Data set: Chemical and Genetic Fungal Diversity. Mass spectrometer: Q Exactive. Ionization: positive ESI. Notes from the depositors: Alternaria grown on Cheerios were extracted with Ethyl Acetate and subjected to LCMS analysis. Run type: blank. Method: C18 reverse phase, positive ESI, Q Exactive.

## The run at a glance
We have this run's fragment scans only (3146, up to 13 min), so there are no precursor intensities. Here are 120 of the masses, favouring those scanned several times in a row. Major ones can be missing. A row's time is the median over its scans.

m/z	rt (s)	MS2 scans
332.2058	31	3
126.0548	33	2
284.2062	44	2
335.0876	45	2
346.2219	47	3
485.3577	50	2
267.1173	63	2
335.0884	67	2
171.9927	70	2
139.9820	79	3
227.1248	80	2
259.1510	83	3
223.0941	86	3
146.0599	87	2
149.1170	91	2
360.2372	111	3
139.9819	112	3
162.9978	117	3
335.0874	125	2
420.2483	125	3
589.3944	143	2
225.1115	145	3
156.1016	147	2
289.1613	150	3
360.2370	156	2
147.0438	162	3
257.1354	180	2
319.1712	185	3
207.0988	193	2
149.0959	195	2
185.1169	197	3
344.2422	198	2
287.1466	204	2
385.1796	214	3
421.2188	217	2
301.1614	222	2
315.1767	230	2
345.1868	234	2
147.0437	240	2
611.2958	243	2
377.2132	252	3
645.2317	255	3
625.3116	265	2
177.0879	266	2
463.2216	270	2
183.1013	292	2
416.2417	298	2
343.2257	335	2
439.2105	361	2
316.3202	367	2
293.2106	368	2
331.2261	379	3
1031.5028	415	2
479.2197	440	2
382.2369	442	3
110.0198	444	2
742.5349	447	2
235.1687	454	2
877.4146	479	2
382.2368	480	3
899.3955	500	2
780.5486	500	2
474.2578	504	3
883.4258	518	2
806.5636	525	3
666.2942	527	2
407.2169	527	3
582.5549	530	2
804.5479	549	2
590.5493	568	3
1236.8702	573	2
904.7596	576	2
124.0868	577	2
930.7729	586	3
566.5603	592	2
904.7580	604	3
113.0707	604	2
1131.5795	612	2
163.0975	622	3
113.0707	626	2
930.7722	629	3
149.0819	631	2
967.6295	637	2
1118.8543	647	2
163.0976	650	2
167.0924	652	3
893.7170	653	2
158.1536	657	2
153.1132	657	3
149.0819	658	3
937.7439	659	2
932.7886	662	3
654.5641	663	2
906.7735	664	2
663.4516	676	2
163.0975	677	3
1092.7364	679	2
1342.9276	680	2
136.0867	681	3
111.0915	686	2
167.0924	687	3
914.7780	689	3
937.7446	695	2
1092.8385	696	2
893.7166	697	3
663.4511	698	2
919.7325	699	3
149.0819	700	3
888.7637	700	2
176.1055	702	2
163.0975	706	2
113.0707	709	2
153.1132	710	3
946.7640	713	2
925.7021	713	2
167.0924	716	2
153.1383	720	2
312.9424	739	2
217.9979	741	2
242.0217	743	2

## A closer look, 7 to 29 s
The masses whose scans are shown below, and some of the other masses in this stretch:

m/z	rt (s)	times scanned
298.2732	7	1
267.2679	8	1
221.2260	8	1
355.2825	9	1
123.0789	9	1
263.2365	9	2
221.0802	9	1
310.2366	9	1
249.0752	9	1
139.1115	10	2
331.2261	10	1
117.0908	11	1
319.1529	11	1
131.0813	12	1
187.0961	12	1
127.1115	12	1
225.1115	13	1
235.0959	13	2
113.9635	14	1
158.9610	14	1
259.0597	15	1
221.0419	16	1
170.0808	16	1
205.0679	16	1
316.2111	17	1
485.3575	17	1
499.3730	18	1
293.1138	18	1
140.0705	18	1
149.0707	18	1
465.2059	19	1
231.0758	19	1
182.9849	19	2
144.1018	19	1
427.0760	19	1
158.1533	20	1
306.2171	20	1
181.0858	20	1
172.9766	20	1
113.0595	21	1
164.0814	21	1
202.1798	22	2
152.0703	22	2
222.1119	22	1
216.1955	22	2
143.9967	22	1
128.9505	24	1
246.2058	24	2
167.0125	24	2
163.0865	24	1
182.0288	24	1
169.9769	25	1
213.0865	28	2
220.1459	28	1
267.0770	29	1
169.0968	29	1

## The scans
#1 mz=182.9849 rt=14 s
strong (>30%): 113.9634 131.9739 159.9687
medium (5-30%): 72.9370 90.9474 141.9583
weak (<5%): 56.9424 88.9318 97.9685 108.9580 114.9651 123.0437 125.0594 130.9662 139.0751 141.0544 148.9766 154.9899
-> Likely inorganic or metal-containing ion.

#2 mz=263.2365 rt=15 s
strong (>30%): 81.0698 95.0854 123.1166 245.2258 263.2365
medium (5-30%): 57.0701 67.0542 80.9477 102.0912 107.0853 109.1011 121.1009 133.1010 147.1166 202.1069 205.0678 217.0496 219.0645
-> Neutral losses: H2O to 245.2258. Low-mass fragments fit 147.1166 C11H15+, 133.1010 C10H13+, 123.1166 C9H15+, 121.1009 C9H13+, 109.1011 C8H13+, 107.0853 C8H11+, 95.0854 C7H11+, 81.0698 C6H9+, 67.0542 C5H7+, 57.0701 C4H9+. Formula: undetermined. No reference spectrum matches.

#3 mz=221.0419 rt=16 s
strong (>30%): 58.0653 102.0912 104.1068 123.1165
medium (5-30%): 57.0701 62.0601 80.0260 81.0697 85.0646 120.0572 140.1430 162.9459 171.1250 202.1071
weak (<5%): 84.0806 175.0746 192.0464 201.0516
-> Ion formula probably C6H14KO6+. Another ion of the same compound would help confirm this. Some main peaks are unassigned, so the spectrum may be mixed.

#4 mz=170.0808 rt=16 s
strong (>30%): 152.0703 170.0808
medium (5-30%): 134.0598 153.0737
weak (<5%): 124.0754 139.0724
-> Likely pyridoxine, Cc1ncc(CO)c(CO)c1O (C8H11NO3, [M+H]+). Likely class: Pyridines and derivatives.
Candidates for C8H11NO3 [M+H]+, with the chance of each:
  pyridoxine, Cc1ncc(CO)c(CO)c1O: 0.90
  other: 0.10
Peak formulas, by exact mass:
  134.0598 C8H8NO+ loss of 2 H2O
  152.0703 C8H10NO2+ loss of H2O
  170.0808 C8H12NO3+ (precursor)

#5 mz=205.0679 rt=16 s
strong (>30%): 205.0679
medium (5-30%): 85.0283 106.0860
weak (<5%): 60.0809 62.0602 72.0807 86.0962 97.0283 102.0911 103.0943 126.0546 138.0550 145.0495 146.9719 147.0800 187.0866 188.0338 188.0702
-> Low-mass fragments fit 138.0550 C7H8NO2+, 126.0546 C6H8NO2+, 62.0602 C2H8NO+. Formula: undetermined. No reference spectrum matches.

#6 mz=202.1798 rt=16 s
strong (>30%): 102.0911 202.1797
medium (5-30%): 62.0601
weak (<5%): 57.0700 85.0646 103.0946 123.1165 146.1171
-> Likely 4-Hydroxy-1-(2-hydroxyethyl)-2,2,6,6-tetramethylpiperidine, CC1(C)CC(O)CC(C)(C)N1CCO (C11H23NO2, [M+H]+). Likely class: Piperidines.
Candidates for C11H23NO2 [M+H]+, with the chance of each:
  4-Hydroxy-1-(2-hydroxyethyl)-2,2,6,6-tetramethylpiperidine, CC1(C)CC(O)CC(C)(C)N1CCO: 0.78
  1-(2-hydroxyethyl)-2,2,5,6-tetramethylpiperidin-4-ol, CC1C(O)CC(C)(C)N(CCO)C1C: 0.04
  1-(2-hydroxyethyl)-2,2,5,5-tetramethylpiperidin-4-ol, CC1(C)CN(CCO)C(C)(C)CC1O: 0.04
  other: 0.14
Peak formulas, by exact mass:
  62.0601 C2H8NO+
  85.0646 C5H9O+
  102.0911 C5H12NO+
  123.1165 C9H15+
  146.1171 C7H16NO2+ loss of C4H8
  202.1797 C11H24NO2+ (precursor)

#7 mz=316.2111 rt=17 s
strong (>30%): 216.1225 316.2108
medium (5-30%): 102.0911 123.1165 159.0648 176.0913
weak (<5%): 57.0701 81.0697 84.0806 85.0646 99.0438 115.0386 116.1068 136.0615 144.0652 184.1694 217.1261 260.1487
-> Tentatively COC(=O)CCC(=O)OCCN1C(C)(C)CC(O)CC1(C)C (C16H29NO5, [M+H]+).
Candidates for C16H29NO5 [M+H]+, with the chance of each:
  COC(=O)CCC(=O)OCCN1C(C)(C)CC(O)CC1(C)C: 0.65
  C=C(CC(=O)OC)OOCCN1C(C)(C)CC(O)CC1(C)C: 0.06
  COC(=O)CCC(=O)OCCN1C(C)(C)CCC(O)C1(C)C: 0.03
  other: 0.26
Peak formulas, by exact mass:
  84.0806 C5H10N+
  85.0646 C5H9O+
  102.0911 C5H12NO+
  115.0386 C5H7O3+
  116.1068 C6H14NO+
  123.1165 C9H15+
  159.0648 C7H11O4+
  176.0913 C7H14NO4+
  216.1225 C10H18NO4+
  316.2108 C16H30NO5+ (precursor)

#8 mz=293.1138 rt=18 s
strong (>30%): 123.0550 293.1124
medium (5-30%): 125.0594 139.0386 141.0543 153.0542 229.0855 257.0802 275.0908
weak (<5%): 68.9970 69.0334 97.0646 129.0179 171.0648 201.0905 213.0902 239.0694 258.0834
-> Probably not a sample metabolite as such: calcium adduct ion, CaC10H23NO6+.

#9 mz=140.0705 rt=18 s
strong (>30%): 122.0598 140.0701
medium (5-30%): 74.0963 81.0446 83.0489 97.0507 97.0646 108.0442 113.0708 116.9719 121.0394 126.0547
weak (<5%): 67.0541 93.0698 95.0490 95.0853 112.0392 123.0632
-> Ion C7H10NO2+, likely [M+H]+ of C7H9NO2; structure open.
Peak formulas, by exact mass:
  83.0489 C5H7O+ loss of C2H3NO
  97.0646 C6H9O+ loss of HNCO
  108.0442 C6H6NO+ loss of CH4O
  122.0598 C7H8NO+ loss of H2O
  126.0547 C6H8NO2+ loss of CH2
  140.0701 C7H10NO2+ (precursor)

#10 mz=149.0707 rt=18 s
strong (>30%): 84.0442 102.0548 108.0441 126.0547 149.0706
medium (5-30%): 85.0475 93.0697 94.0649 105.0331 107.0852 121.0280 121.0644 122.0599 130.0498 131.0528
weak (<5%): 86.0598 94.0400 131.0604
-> Ion formula probably C8H9N2O+.
Peak formulas, by exact mass:
  84.0442 C4H6NO+ loss of C4H3N
  93.0697 C7H9+ loss of CN2O
  94.0649 C6H8N+ loss of C2HNO
  105.0331 C7H5O+ loss of CH4N2
  108.0441 C6H6NO+ loss of C2H3N
  122.0599 C7H8NO+ loss of HCN
  131.0604 C8H7N2+ loss of H2O
  149.0706 C8H9N2O+ (precursor)

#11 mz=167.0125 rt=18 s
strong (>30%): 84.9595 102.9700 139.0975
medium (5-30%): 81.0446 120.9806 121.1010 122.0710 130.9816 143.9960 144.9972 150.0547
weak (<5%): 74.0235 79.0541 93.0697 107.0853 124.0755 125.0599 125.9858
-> Likely inorganic or metal-containing ion. This scan alone may not settle the call.

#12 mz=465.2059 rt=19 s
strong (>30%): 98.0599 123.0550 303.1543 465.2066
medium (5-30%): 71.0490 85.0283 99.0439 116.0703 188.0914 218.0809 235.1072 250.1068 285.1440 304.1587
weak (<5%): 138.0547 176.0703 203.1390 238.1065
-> [M+H]+ of C19H32N2O11; a weak lead is COC1=C(NC(CCC(N)=O)COC2OC(CO)C(O)C(O)C2O)CC(O)(CO)CC1=O or something close to it.
Candidates for C19H32N2O11 [M+H]+, with the chance of each:
  COC1=C(NC(CCC(N)=O)COC2OC(CO)C(O)C(O)C2O)CC(O)(CO)CC1=O: 0.26
  COC1=C(NC(CCC(N)=O)COC2C(CO)OC(O)C(O)C2O)CC(O)(CO)CC1=O: 0.13
  other: 0.61
Peak formulas, by exact mass:
  71.0490 C4H7O+
  85.0283 C4H5O2+
  98.0599 C5H8NO+
  99.0439 C5H7O2+
  116.0703 C5H10NO2+
  123.0550 C6H7N2O+
  176.0703 C10H10NO2+
  188.0914 C8H14NO4+
  218.0809 C12H12NO3+
  235.1072 C12H15N2O3+
  238.1065 C12H16NO4+
  250.1068 C13H16NO4+
  285.1440 C13H21N2O5+
  303.1543 C13H23N2O6+
  465.2066 C19H33N2O11+ (precursor)

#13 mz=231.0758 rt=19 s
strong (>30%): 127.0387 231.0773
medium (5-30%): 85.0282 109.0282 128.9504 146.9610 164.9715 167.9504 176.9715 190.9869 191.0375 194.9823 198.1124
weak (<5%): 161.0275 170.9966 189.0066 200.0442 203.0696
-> Low-mass fragments fit 109.0282 C6H5O2+, 85.0282 C4H5O2+. Tentative formulas, best first: C12H11N2O3+, score 0.32. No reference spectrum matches.

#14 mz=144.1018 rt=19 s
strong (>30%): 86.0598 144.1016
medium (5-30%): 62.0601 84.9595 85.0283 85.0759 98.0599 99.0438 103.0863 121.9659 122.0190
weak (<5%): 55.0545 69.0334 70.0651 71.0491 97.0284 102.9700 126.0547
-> Ion formula probably C7H14NO2+.
Peak formulas, by exact mass:
  55.0545 C4H7+ loss of C3H7NO2
  62.0601 C2H8NO+ loss of C5H6O
  69.0334 C4H5O+ loss of C3H9NO
  70.0651 C4H8N+ loss of C3H6O2
  71.0491 C4H7O+ loss of C3H7NO
  85.0283 C4H5O2+ loss of C3H9N
  86.0598 C4H8NO+ loss of C3H6O
  98.0599 C5H8NO+ loss of C2H6O
  99.0438 C5H7O2+ loss of C2H7N
  144.1016 C7H14NO2+ (precursor)

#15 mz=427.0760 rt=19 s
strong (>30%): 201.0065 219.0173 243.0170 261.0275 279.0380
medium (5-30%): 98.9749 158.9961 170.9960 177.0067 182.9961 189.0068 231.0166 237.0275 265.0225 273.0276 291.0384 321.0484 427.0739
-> Likely metal adduct ion.

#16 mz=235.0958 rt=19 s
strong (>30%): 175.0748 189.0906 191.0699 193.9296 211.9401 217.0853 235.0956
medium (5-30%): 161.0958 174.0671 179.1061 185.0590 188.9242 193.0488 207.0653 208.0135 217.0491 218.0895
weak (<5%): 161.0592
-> Ion C13H15O4+, likely [M+H]+ of C13H14O4; structure open.
Peak formulas, by exact mass:
  161.0592 C10H9O2+ loss of C3H6O2
  161.0958 C11H13O+ loss of C2H2O3
  174.0671 C11H10O2+•
  175.0748 C11H11O2+ loss of C2H4O2
  179.1061 C11H15O2+ loss of C2O2
  185.0590 C12H9O2+
  189.0906 C12H13O2+ loss of CH2O2
  191.0699 C11H11O3+ loss of C2H4O
  193.0488 C10H9O4+ loss of C3H6
  207.0653 C11H11O4+ loss of C2H4
  217.0853 C13H13O3+ loss of H2O
  235.0956 C13H15O4+ (precursor)

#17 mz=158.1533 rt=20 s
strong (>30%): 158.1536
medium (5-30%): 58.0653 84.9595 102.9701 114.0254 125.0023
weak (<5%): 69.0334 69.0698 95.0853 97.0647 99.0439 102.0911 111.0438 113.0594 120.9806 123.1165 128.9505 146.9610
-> The ion is C9H20NO+. This scan alone may not settle the call.

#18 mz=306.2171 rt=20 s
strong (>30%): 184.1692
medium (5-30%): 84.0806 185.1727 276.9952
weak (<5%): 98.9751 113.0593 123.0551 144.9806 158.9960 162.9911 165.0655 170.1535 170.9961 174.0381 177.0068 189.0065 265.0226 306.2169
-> Low-mass fragments fit 84.0806 C5H10N+. Tentative formulas, best first: C17H28N3O2+, score 0.15. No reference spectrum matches.

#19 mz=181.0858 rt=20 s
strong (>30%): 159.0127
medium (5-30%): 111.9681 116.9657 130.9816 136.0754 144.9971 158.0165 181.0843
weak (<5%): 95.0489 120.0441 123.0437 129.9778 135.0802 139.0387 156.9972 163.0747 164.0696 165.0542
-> Ion formula probably C10H13O3+. Some main peaks are unassigned, so the spectrum may be mixed.

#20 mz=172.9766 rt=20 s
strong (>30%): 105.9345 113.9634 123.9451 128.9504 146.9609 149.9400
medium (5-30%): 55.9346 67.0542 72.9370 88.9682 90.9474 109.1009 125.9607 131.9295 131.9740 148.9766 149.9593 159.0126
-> Likely inorganic or metal-containing ion.

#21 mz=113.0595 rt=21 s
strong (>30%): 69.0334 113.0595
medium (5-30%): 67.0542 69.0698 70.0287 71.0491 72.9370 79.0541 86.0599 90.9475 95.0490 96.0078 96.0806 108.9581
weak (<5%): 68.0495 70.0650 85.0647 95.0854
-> The ion is C6H9O2+.

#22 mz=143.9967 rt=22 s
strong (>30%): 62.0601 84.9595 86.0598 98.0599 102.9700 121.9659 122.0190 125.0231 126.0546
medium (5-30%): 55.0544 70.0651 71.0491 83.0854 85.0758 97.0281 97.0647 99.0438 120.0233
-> Low-mass fragments fit 97.0281 C5H5O2+. Formula: undetermined. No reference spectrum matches.

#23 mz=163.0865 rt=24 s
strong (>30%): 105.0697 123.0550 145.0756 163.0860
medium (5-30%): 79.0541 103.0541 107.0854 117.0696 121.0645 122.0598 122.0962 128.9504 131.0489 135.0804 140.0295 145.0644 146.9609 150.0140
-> Ion C9H11N2O+, likely [M+H]+ of C9H10N2O; structure open.
Candidates for C9H10N2O [M+H]+, with the chance of each:
  Aminorex, NC1=NCC(c2ccccc2)O1: 0.25
  other: 0.75
Peak formulas, by exact mass:
  79.0541 C6H7+ loss of C3H4N2O
  103.0541 C8H7+ loss of CH4N2O
  105.0697 C8H9+ loss of CH2N2O
  107.0854 C8H11+ loss of CN2O
  121.0645 C8H9O+ loss of CH2N2
  122.0598 C7H8NO+ loss of C2H3N
  123.0550 C6H7N2O+ loss of C3H4
  145.0756 C9H9N2+ loss of H2O
  163.0860 C9H11N2O+ (precursor)

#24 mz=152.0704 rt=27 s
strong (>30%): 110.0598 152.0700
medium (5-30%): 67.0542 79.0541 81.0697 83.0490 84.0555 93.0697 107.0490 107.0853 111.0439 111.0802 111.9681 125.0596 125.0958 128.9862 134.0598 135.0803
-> Ion C8H10NO2+, likely [M+H]+ of C8H9NO2; structure open.
Candidates for C8H9NO2 [M+H]+, with the chance of each:
  Acetaminophen, CC(=O)Nc1ccc(O)cc1: 0.27
  2,5,6,8-tetrahydropyrano[2,3-b]pyridin-7-one, O=C1CCC2=C(N1)OCC=C2: 0.03
  other: 0.70
Peak formulas, by exact mass:
  67.0542 C5H7+ loss of C3H3NO2
  79.0541 C6H7+ loss of C2H3NO2
  81.0697 C6H9+ loss of C2HNO2
  83.0490 C5H7O+ loss of C3H3NO
  93.0697 C7H9+ loss of CHNO2
  107.0490 C7H7O+ loss of CH3NO
  110.0598 C6H8NO+ loss of C2H2O
  111.0439 C6H7O2+ loss of C2H3N
  125.0596 C7H9O2+ loss of HCN
  134.0598 C8H8NO+ loss of H2O
  152.0700 C8H10NO2+ (precursor)

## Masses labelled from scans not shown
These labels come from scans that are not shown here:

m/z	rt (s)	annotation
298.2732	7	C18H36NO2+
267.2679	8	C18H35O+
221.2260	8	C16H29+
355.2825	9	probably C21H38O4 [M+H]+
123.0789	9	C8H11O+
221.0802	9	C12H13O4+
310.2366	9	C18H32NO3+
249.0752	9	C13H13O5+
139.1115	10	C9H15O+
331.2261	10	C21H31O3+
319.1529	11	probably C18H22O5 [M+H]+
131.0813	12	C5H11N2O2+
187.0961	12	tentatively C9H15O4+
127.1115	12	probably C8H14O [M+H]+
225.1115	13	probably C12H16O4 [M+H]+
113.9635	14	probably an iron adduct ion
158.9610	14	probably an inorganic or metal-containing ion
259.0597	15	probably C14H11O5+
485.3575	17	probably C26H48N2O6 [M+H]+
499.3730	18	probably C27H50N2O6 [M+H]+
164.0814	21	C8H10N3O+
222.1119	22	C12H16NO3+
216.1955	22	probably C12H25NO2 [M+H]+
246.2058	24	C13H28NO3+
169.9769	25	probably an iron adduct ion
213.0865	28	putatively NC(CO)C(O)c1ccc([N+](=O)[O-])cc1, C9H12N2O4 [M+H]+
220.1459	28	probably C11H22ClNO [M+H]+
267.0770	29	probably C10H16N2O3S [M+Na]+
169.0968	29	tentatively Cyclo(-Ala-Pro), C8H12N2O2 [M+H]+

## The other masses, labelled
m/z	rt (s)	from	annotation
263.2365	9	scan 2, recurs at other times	unknown (perhaps background, or a peak's tail)
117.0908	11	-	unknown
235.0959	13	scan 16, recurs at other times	probably C13H14O4 [M+H]+ (perhaps background, or a peak's tail)
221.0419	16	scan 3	tentatively C6H14KO6+ (the spectrum may be mixed)
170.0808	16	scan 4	likely pyridoxine, C8H11NO3 [M+H]+
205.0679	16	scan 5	unknown
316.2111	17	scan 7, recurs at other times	tentatively COC(=O)CCC(=O)OCCN1C(C)(C)CC(O)CC1(C)C, C16H29NO5 [M+H]+, usually a lab contaminant (perhaps background, or a peak's tail)
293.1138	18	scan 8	probably a calcium adduct ion
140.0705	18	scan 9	probably C7H9NO2 [M+H]+
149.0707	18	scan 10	tentatively C8H9N2O+
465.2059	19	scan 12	tentatively COC1=C(NC(CCC(N)=O)COC2OC(CO)C(O)C(O)C2O)CC(O)(CO)CC1=O or an isomer, C19H32N2O11 [M+H]+
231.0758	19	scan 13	unknown
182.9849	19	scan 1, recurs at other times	probably an inorganic or metal-containing ion (perhaps background, or a peak's tail)
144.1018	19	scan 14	tentatively C7H14NO2+
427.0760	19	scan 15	probably a metal adduct ion
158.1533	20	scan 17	probably C9H20NO+
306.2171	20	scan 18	unknown
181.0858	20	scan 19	tentatively C10H13O3+ (the spectrum may be mixed)
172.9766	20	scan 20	probably an inorganic or metal-containing ion
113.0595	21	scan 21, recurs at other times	probably C6H9O2+ (perhaps background, or a peak's tail)
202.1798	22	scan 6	likely 4-Hydroxy-1-(2-hydroxyethyl)-2,2,6,6-tetramethylpiperidine, C11H23NO2 [M+H]+, usually a lab contaminant
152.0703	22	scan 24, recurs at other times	probably C8H9NO2 [M+H]+ (perhaps background, or a peak's tail)
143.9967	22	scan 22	unknown
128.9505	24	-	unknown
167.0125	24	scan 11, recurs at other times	probably an inorganic or metal-containing ion (perhaps background, or a peak's tail)
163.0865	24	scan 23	probably C9H10N2O [M+H]+
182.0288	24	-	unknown